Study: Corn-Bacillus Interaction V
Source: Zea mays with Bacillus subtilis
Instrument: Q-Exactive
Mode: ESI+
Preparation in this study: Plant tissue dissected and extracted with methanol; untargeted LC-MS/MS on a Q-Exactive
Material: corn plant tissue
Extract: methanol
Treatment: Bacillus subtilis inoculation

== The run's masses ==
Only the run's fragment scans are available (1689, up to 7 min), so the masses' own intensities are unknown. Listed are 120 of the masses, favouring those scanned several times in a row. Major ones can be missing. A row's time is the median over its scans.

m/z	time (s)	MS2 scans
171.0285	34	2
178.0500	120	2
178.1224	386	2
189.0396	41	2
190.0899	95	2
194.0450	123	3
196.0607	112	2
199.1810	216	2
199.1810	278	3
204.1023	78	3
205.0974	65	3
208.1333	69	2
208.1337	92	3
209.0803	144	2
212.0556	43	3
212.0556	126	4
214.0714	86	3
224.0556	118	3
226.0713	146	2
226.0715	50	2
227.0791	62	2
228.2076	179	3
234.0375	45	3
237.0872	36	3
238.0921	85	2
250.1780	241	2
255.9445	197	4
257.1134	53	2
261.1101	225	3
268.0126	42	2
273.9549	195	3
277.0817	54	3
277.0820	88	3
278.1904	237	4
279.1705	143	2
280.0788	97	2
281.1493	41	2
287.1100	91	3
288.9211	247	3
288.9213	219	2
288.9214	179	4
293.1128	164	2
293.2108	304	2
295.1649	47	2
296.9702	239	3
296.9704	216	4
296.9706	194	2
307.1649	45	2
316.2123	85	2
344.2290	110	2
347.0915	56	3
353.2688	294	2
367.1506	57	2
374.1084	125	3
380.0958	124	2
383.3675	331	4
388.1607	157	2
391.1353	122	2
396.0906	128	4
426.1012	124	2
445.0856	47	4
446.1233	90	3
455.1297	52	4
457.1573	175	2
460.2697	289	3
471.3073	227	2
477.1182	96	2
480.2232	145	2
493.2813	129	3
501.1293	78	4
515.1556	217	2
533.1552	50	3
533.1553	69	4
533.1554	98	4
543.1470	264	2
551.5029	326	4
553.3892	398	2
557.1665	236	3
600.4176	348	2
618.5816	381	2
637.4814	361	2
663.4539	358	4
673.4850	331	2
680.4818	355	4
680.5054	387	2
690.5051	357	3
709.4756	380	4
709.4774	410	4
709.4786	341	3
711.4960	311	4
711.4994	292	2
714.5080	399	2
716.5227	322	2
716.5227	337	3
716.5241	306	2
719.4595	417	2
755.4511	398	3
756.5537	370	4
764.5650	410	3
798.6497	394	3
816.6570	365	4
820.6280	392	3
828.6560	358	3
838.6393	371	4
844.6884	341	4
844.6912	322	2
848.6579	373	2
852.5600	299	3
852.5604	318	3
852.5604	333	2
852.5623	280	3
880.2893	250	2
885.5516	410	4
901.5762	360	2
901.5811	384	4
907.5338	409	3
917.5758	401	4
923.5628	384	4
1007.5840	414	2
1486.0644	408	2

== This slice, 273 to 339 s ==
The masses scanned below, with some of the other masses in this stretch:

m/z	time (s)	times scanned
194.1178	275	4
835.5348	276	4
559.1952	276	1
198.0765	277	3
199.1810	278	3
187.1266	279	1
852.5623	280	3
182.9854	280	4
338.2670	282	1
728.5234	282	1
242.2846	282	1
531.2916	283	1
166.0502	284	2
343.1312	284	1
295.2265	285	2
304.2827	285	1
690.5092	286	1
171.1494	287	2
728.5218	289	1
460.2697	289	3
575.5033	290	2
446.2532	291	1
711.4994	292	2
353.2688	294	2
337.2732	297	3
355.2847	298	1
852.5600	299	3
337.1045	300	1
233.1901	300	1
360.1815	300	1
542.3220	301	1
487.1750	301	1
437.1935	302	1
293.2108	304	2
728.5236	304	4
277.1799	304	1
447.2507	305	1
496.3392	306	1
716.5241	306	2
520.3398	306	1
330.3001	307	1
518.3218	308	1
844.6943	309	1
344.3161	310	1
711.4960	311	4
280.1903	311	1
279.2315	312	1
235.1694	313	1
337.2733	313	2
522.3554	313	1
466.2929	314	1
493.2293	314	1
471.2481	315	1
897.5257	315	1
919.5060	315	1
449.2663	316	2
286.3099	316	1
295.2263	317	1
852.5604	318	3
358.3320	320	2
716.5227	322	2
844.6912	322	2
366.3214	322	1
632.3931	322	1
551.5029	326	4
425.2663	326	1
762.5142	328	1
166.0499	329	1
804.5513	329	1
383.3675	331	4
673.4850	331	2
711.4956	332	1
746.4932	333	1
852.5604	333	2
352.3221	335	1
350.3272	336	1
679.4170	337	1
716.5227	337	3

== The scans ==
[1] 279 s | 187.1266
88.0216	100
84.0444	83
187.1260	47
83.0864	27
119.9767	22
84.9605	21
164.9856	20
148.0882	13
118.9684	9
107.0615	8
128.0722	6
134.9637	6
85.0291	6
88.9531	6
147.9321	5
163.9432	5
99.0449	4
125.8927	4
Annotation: Ion formula probably C9H19N2S+.

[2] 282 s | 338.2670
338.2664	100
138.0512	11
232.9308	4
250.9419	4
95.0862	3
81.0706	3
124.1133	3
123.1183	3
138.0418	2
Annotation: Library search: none. No confident formula. Low-mass fragments fit 95.0862 C7H11+, 81.0706 C6H9+.

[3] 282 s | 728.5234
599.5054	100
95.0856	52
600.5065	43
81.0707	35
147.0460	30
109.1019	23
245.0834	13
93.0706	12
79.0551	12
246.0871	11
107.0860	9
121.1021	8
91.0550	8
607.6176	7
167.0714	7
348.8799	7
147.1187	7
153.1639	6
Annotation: A weak lead: PA 37:4, C40H71O8P, [M+NH4]+.
Annotated peaks: 599.5054 = C39H67O4+ | 245.0834 = C17H11NO+• | 167.0714 = C9H11O3+ | 153.1639 = C11H21+ | 121.1021 = C9H13+ | 109.1019 = C8H13+ | 107.0860 = C8H11+ | 95.0856 = C7H11+ | 93.0706 = C7H9+ | 91.0550 = C7H7+ | 81.0707 = C6H9+ | 79.0551 = C6H7+

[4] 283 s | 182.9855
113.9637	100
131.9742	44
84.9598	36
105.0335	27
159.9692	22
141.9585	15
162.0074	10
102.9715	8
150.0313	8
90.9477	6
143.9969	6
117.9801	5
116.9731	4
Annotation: Likely inorganic or metal-containing ion.

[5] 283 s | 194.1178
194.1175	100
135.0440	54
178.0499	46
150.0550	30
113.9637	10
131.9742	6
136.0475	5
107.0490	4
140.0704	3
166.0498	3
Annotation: C11H16NO2+; most likely C11H15NO2 as [M+H]+. No structure assigned.
Annotated peaks: 194.1175 = C11H16NO2+ precursor | 150.0550 = C8H8NO2+ loss of C3H8 | 140.0704 = C7H10NO2+ loss of C4H6 | 135.0440 = C8H7O2+ loss of C3H9N | 107.0490 = C7H7O+ loss of C4H9NO

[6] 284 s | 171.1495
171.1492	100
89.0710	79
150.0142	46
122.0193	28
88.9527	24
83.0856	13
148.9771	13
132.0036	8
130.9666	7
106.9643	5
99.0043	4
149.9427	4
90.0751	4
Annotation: Ion formula probably C9H19N2O+. This scan alone may not settle the call.

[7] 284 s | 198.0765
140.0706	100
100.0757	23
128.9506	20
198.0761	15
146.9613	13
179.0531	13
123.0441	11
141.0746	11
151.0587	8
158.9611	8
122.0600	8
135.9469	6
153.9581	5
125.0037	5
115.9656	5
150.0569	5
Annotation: Ion formula probably C9H12NO4+.
Annotated peaks: 198.0761 = C9H12NO4+ precursor | 140.0706 = C7H10NO2+ loss of C2H2O2 | 123.0441 = C7H7O2+ loss of C2H5NO2 | 122.0600 = C7H8NO+ loss of C2H4O3 | 100.0757 = C5H10NO+ loss of C4H2O3

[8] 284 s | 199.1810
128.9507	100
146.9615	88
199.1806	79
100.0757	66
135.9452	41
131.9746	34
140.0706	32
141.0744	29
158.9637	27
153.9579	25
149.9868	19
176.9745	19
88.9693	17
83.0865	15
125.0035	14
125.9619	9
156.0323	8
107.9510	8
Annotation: Ion formula probably C11H23N2O+. The call may need more than this one scan. Some main peaks are unassigned, so the spectrum may be mixed.

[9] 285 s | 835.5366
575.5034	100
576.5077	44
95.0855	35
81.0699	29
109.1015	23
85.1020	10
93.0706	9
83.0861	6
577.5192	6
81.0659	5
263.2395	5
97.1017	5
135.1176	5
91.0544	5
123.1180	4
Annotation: Ion formula probably C43H80O13P+.
Annotated peaks: 577.5192 = C37H69O4+ | 575.5034 = C37H67O4+ | 135.1176 = C10H15+ | 123.1180 = C9H15+ | 109.1015 = C8H13+ | 97.1017 = C7H13+ | 95.0855 = C7H11+ | 93.0706 = C7H9+ | 91.0544 = C7H7+ | 85.1020 = C6H13+ | 83.0861 = C6H11+ | 81.0699 = C6H9+

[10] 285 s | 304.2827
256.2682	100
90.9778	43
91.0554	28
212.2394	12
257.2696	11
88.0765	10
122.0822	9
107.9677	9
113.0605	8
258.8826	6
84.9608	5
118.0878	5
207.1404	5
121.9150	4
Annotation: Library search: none. No confident formula. Low-mass fragments fit 88.0765 C4H10NO+.

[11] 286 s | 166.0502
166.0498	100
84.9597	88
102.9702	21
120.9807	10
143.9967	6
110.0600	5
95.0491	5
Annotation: Reads as calcium adduct ion (CaC2H12N3O3+).

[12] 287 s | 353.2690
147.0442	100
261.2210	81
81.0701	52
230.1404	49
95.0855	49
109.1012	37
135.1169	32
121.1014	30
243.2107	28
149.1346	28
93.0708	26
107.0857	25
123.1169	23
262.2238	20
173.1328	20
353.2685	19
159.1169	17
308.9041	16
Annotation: C21H37O4+; most likely C21H36O4 as [M+H]+. No structure assigned.
Annotated peaks: 353.2685 = C21H37O4+ precursor | 261.2210 = C18H29O+ loss of C3H8O3 | 243.2107 = C18H27+ | 173.1328 = C13H17+ | 159.1169 = C12H15+ | 147.0442 = C9H7O2+ | 135.1169 = C10H15+ | 123.1169 = C9H15+ | 121.1014 = C9H13+ | 109.1012 = C8H13+ | 107.0857 = C8H11+ | 95.0855 = C7H11+ | 93.0708 = C7H9+ | 81.0701 = C6H9+

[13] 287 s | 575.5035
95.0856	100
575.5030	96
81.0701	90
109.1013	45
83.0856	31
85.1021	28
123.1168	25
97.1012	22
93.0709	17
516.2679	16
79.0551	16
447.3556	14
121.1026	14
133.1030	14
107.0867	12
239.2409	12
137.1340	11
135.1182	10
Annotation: Ion formula probably C37H67O4+. The call may need more than this one scan.
Annotated peaks: 575.5030 = C37H67O4+ precursor | 123.1168 = C9H15+ | 109.1013 = C8H13+ | 107.0867 = C8H11+ | 97.1012 = C7H13+ | 95.0856 = C7H11+ | 93.0709 = C7H9+ | 85.1021 = C6H13+ | 83.0856 = C6H11+ | 81.0701 = C6H9+ | 79.0551 = C6H7+

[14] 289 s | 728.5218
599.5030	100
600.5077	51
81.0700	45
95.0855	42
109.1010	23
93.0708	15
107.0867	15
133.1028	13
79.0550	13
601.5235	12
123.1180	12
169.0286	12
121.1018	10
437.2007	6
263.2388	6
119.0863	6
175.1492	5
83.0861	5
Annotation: [M+NH4]+ of C40H71O8P; probably CCCCCC=CCC=CCCCCCCCC(=O)OCC(COP(=O)(O)OC)OC(=O)CCCCCCCC=CCC=CCCCCC or a near isomer.
Annotated peaks: 601.5235 = C39H69O4+ | 600.5077 = C39H68O4+• | 599.5030 = C39H67O4+ | 263.2388 = C18H31O+ | 175.1492 = C13H19+ | 123.1180 = C9H15+ | 121.1018 = C9H13+ | 119.0863 = C9H11+ | 109.1010 = C8H13+ | 95.0855 = C7H11+ | 93.0708 = C7H9+ | 83.0861 = C6H11+ | 81.0700 = C6H9+ | 79.0550 = C6H7+

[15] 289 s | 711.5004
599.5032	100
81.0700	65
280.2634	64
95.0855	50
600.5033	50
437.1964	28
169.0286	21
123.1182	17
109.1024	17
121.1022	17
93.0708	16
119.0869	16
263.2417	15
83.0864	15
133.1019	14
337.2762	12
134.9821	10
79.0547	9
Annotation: Tentatively CCCCCC=CCC=CCCCCCCCC(=O)OCC(COP(=O)(O)OC)OC(=O)CCCCCCCC=CCC=CCCCCC or a related isomer (C40H71O8P, [M+H]+).
Annotated peaks: 599.5032 = C39H67O4+ | 337.2762 = C21H37O3+ | 133.1019 = C10H13+ | 121.1022 = C9H13+ | 95.0855 = C7H11+ | 93.0708 = C7H9+ | 83.0864 = C6H11+ | 81.0700 = C6H9+ | 79.0547 = C6H7+

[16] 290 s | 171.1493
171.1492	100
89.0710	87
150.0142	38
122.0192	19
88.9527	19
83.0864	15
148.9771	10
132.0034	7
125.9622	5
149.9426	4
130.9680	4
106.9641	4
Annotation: C9H19N2O+; most likely C9H18N2O as [M+H]+. No structure assigned. This scan alone may not settle the call.
Annotated peaks: 171.1492 = C9H19N2O+ precursor | 89.0710 = C3H9N2O+ loss of C6H10 | 83.0864 = C6H11+ loss of C3H8N2O

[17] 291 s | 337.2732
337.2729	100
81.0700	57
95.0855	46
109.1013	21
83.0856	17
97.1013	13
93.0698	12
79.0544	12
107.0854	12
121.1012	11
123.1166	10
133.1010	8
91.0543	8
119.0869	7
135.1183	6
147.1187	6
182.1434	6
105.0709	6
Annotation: A weak lead: MG 18:2, C21H38O4, [M+H-H2O]+.
Annotated peaks: 337.2729 = C21H37O3+ precursor | 133.1010 = C10H13+ | 123.1166 = C9H15+ | 121.1012 = C9H13+ | 109.1013 = C8H13+ | 107.0854 = C8H11+ | 105.0709 = C8H9+ | 97.1013 = C7H13+ | 95.0855 = C7H11+ | 93.0698 = C7H9+ | 91.0543 = C7H7+ | 83.0856 = C6H11+ | 81.0700 = C6H9+ | 79.0544 = C6H7+

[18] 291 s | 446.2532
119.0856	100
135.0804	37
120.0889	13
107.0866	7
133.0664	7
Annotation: C25H36NO6+; most likely C25H32O6 as [M+NH4]+. No structure assigned.
Annotated peaks: 135.0804 = C9H11O+ | 119.0856 = C9H11+ | 107.0866 = C8H11+
Candidates for C25H32O6 [M+NH4]+, with the chance of each: Cc1ccc(C2OC(C(O)CO)C3OC(c4ccc(C)c(C)c4)OC(C)C3O2)cc1C: 13% | Cc1ccc(C2OC3COC(c4ccc(C(C)C)cc4)OC3C(C(O)CO)O2)cc1C: 9% | Cc1ccc(C2OCC3OC(c4ccc(C(C)C)cc4)OC(C(O)CO)C3O2)cc1C: 5% | not listed: 73%

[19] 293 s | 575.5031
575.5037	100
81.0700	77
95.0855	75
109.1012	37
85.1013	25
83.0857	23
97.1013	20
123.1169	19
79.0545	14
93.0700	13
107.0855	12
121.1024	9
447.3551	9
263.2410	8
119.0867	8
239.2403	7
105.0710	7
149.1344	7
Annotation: Ion formula probably C37H67O4+.
Annotated peaks: 575.5037 = C37H67O4+ precursor | 123.1169 = C9H15+ | 109.1012 = C8H13+ | 107.0855 = C8H11+ | 105.0710 = C8H9+ | 97.1013 = C7H13+ | 95.0855 = C7H11+ | 93.0700 = C7H9+ | 85.1013 = C6H13+ | 83.0857 = C6H11+ | 81.0700 = C6H9+ | 79.0545 = C6H7+

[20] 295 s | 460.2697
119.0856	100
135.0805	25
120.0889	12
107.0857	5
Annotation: C26H38NO6+; most likely C26H34O6 as [M+NH4]+. No structure assigned. This scan alone may not settle the call.
Annotated peaks: 135.0805 = C9H11O+ | 119.0856 = C9H11+ | 107.0857 = C8H11+

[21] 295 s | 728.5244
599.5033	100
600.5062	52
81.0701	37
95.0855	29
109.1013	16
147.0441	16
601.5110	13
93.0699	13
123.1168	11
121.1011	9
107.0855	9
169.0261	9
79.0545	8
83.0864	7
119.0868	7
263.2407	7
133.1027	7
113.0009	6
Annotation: Ion formula probably C40H75NO8P+.
Annotated peaks: 599.5033 = C39H67O4+ | 169.0261 = C4H10O5P+ | 147.0441 = C9H7O2+ | 123.1168 = C9H15+ | 121.1011 = C9H13+ | 113.0009 = CH6O4P+ | 109.1013 = C8H13+ | 107.0855 = C8H11+ | 95.0855 = C7H11+ | 93.0699 = C7H9+ | 83.0864 = C6H11+ | 81.0701 = C6H9+ | 79.0545 = C6H7+

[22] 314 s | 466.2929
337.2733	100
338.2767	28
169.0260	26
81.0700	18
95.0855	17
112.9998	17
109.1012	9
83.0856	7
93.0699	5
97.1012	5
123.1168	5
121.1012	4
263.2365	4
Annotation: Tentatively CCCCCC=CCC=CCCCCCCCC(=O)OCC(O)COP(=O)(O)OC or a related isomer (C22H41O7P, [M+NH4]+).
Annotated peaks: 337.2733 = C21H37O3+ | 263.2365 = C18H31O+ | 169.0260 = C4H10O5P+ | 123.1168 = C9H15+ | 121.1012 = C9H13+ | 112.9998 = CH6O4P+ | 109.1012 = C8H13+ | 97.1012 = C7H13+ | 95.0855 = C7H11+ | 93.0699 = C7H9+ | 83.0856 = C6H11+ | 81.0700 = C6H9+

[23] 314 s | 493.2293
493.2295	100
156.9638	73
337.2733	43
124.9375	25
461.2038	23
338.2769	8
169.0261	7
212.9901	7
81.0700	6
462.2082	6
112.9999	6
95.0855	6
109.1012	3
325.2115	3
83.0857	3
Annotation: Elutes with scan 22, and the two masses fit one molecule, C22H41O7P, as [M+NH4]+ there and [M+2Na-H]+ here. From this scan alone: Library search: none. No confident formula. Mass differences fit CH4O to 461.2038. Low-mass fragments fit 95.0855 C7H11+, 81.0700 C6H9+.

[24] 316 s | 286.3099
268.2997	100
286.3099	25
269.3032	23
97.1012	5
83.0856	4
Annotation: Tentatively 1-aminooctadecan-4-ol, CCCCCCCCCCCCCCC(O)CCCN or a related isomer (C18H39NO, [M+H]+).
Annotated peaks: 286.3099 = C18H40NO+ precursor | 268.2997 = C18H38N+ loss of H2O | 97.1012 = C7H13+ | 83.0856 = C6H11+

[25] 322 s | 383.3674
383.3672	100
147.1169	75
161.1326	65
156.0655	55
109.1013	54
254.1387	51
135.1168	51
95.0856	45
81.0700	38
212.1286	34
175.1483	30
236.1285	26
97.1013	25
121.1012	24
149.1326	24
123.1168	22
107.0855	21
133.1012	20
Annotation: Ion formula probably C28H47+.
Annotated peaks: 383.3672 = C28H47+ precursor | 175.1483 = C13H19+ | 161.1326 = C12H17+ | 149.1326 = C11H17+ | 147.1169 = C11H15+ | 135.1168 = C10H15+ | 133.1012 = C10H13+ | 123.1168 = C9H15+ | 121.1012 = C9H13+ | 109.1013 = C8H13+ | 107.0855 = C8H11+ | 97.1013 = C7H13+ | 95.0856 = C7H11+ | 81.0700 = C6H9+

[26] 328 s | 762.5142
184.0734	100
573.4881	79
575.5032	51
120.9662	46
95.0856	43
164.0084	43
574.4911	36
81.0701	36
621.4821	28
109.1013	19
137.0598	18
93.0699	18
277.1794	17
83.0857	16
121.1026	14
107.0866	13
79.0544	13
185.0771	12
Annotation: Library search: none. No confident formula. Low-mass fragments fit 109.1013 C8H13+, 107.0866 C8H11+, 95.0856 C7H11+, 93.0699 C7H9+, 83.0857 C6H11+, 81.0701 C6H9+, 79.0544 C6H7+.

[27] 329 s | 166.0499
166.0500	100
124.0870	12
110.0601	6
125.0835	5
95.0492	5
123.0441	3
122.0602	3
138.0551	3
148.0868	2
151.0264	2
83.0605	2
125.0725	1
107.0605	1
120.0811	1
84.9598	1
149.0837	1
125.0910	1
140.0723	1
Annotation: C8H8NO3+; most likely C8H7NO3 as [M+H]+. No structure assigned.

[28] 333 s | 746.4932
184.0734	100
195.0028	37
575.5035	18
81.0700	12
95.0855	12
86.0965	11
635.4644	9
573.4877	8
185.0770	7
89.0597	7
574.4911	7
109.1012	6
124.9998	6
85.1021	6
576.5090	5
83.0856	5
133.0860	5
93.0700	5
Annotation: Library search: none. No confident formula. Low-mass fragments fit 109.1012 C8H13+, 95.0855 C7H11+, 89.0597 C4H9O2+, 86.0965 C5H12N+, 85.1021 C6H13+, 83.0856 C6H11+, 81.0700 C6H9+.

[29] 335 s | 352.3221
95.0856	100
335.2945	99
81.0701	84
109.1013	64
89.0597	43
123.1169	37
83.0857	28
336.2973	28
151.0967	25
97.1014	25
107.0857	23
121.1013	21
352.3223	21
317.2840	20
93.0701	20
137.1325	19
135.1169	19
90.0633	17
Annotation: A weak lead: FA 22:3, C22H38O2, [M+NH4]+.
Annotated peaks: 352.3223 = C22H42NO2+ precursor | 335.2945 = C22H39O2+ loss of NH3 | 317.2840 = C22H37O+ loss of H2O + NH3 | 137.1325 = C10H17+ | 135.1169 = C10H15+ | 123.1169 = C9H15+ | 121.1013 = C9H13+ | 109.1013 = C8H13+ | 107.0857 = C8H11+ | 97.1014 = C7H13+ | 95.0856 = C7H11+ | 93.0701 = C7H9+ | 83.0857 = C6H11+ | 81.0701 = C6H9+

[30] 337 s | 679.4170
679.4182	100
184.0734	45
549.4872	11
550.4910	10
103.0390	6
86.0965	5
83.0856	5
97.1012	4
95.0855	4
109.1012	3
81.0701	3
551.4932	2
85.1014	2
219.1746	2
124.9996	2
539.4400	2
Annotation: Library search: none. No confident formula. Low-mass fragments fit 109.1012 C8H13+, 103.0390 C4H7O3+, 97.1012 C7H13+, 95.0855 C7H11+, 86.0965 C5H12N+, 83.0856 C6H11+, 81.0701 C6H9+.

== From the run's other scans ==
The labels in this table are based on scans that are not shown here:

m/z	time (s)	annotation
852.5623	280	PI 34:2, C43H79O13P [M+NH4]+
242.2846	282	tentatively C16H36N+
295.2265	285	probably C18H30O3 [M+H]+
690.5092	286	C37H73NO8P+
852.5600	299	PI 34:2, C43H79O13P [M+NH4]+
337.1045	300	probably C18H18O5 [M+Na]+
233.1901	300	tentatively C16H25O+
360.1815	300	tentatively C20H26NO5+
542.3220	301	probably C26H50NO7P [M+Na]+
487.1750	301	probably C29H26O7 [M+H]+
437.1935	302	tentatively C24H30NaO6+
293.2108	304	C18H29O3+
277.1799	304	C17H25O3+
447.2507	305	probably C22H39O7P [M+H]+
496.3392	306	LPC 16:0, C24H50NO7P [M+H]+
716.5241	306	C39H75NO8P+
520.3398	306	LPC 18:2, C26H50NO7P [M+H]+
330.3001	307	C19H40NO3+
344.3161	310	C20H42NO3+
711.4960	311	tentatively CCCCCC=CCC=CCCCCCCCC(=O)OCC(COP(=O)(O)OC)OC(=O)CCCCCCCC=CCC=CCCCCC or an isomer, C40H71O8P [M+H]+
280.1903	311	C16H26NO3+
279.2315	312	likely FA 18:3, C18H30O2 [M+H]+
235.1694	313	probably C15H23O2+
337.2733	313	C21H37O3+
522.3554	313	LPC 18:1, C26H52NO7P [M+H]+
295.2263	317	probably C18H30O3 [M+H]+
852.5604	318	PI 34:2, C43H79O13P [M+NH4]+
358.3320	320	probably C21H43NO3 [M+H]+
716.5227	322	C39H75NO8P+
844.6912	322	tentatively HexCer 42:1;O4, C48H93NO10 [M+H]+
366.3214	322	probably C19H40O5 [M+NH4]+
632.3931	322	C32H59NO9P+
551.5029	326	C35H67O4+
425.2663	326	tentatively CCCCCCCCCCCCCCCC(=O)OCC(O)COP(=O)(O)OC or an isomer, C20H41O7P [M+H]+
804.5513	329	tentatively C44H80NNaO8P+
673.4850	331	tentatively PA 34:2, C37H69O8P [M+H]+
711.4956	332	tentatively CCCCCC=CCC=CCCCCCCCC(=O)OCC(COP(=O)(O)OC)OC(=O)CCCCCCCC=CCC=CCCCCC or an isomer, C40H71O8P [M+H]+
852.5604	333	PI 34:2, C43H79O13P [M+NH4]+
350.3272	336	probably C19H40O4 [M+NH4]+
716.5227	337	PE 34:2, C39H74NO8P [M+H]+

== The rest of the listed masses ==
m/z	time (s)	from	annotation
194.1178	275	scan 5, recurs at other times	probably C11H15NO2 [M+H]+ (perhaps background, or a peak's tail)
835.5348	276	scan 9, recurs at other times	tentatively C43H80O13P+ (perhaps background, or a peak's tail)
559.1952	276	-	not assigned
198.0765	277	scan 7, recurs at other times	tentatively C9H12NO4+ (perhaps background, or a peak's tail)
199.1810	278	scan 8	tentatively C11H23N2O+ (the spectrum may be mixed)
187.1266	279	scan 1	tentatively C9H19N2S+
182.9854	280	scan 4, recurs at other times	probably an inorganic or metal-containing ion (perhaps background, or a peak's tail)
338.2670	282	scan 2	not assigned
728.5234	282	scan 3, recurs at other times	tentatively PA 37:4, C40H71O8P [M+NH4]+ (perhaps background, or a peak's tail)
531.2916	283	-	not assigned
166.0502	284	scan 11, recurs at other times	probably a calcium adduct ion (perhaps background, or a peak's tail)
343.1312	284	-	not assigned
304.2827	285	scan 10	not assigned
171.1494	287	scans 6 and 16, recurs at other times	probably C9H18N2O [M+H]+ (perhaps background, or a peak's tail)
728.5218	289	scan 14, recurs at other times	likely CCCCCC=CCC=CCCCCCCCC(=O)OCC(COP(=O)(O)OC)OC(=O)CCCCCCCC=CCC=CCCCCC or an isomer, C40H71O8P [M+NH4]+ (perhaps background, or a peak's tail)
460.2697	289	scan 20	probably C26H34O6 [M+NH4]+
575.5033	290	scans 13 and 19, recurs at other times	tentatively C37H67O4+ (perhaps background, or a peak's tail)
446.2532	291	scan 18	probably C25H32O6 [M+NH4]+
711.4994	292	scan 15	tentatively CCCCCC=CCC=CCCCCCCCC(=O)OCC(COP(=O)(O)OC)OC(=O)CCCCCCCC=CCC=CCCCCC or an isomer, C40H71O8P [M+H]+
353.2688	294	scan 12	probably C21H36O4 [M+H]+
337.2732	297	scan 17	tentatively MG 18:2, C21H38O4 [M+H-H2O]+
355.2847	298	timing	probably [M+H]+ of the molecule that gives 337.2732 (tentatively MG 18:2)
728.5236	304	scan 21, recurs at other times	tentatively C40H75NO8P+ (perhaps background, or a peak's tail)
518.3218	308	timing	probably [M+Na]+ of the molecule that gives 496.3392 (LPC 16:0)
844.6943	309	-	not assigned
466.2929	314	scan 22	tentatively CCCCCC=CCC=CCCCCCCCC(=O)OCC(O)COP(=O)(O)OC or an isomer, C22H41O7P [M+NH4]+
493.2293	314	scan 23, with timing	probably [M+2Na-H]+ of the molecule that gives 466.2929 (tentatively CCCCCC=CCC=CCCCCCCCC(=O)OCC(O)COP(=O)(O)OC or an isomer)
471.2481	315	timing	probably [M+Na]+ of the molecule that gives 466.2929 (tentatively CCCCCC=CCC=CCCCCCCCC(=O)OCC(O)COP(=O)(O)OC or an isomer)
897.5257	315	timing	probably [2M+H]+ of the molecule that gives 466.2929 (tentatively CCCCCC=CCC=CCCCCCCCC(=O)OCC(O)COP(=O)(O)OC or an isomer)
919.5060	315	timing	probably [2M+Na]+ of the molecule that gives 466.2929 (tentatively CCCCCC=CCC=CCCCCCCCC(=O)OCC(O)COP(=O)(O)OC or an isomer)
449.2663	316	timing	probably [M+H]+ of the molecule that gives 466.2929 (tentatively CCCCCC=CCC=CCCCCCCCC(=O)OCC(O)COP(=O)(O)OC or an isomer)
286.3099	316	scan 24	tentatively 1-aminooctadecan-4-ol or an isomer, C18H39NO [M+H]+
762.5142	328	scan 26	not assigned
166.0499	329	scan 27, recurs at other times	probably C8H7NO3 [M+H]+ (perhaps background, or a peak's tail)
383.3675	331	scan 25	tentatively C28H47+
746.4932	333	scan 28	not assigned
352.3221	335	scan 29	tentatively FA 22:3, C22H38O2 [M+NH4]+
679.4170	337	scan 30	not assigned

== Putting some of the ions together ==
- At 297 s, 2 masses probably come from one molecule, tentatively MG 18:2 (C21H38O4): 337.2732 [M+H-H2O]+ and 355.2847 [M+H]+.
- At 306 s, 2 masses probably come from one molecule, LPC 16:0 (C24H50NO7P): 496.3392 [M+H]+ and 518.3218 [M+Na]+.
- At 314 s, 6 masses probably come from one molecule, tentatively CCCCCC=CCC=CCCCCCCCC(=O)OCC(O)COP(=O)(O)OC or an isomer (C22H41O7P): 466.2929 [M+NH4]+, 449.2663 [M+H]+, 471.2481 [M+Na]+, 493.2293 [M+2Na-H]+, 897.5257 [2M+H]+ and 919.5060 [2M+Na]+.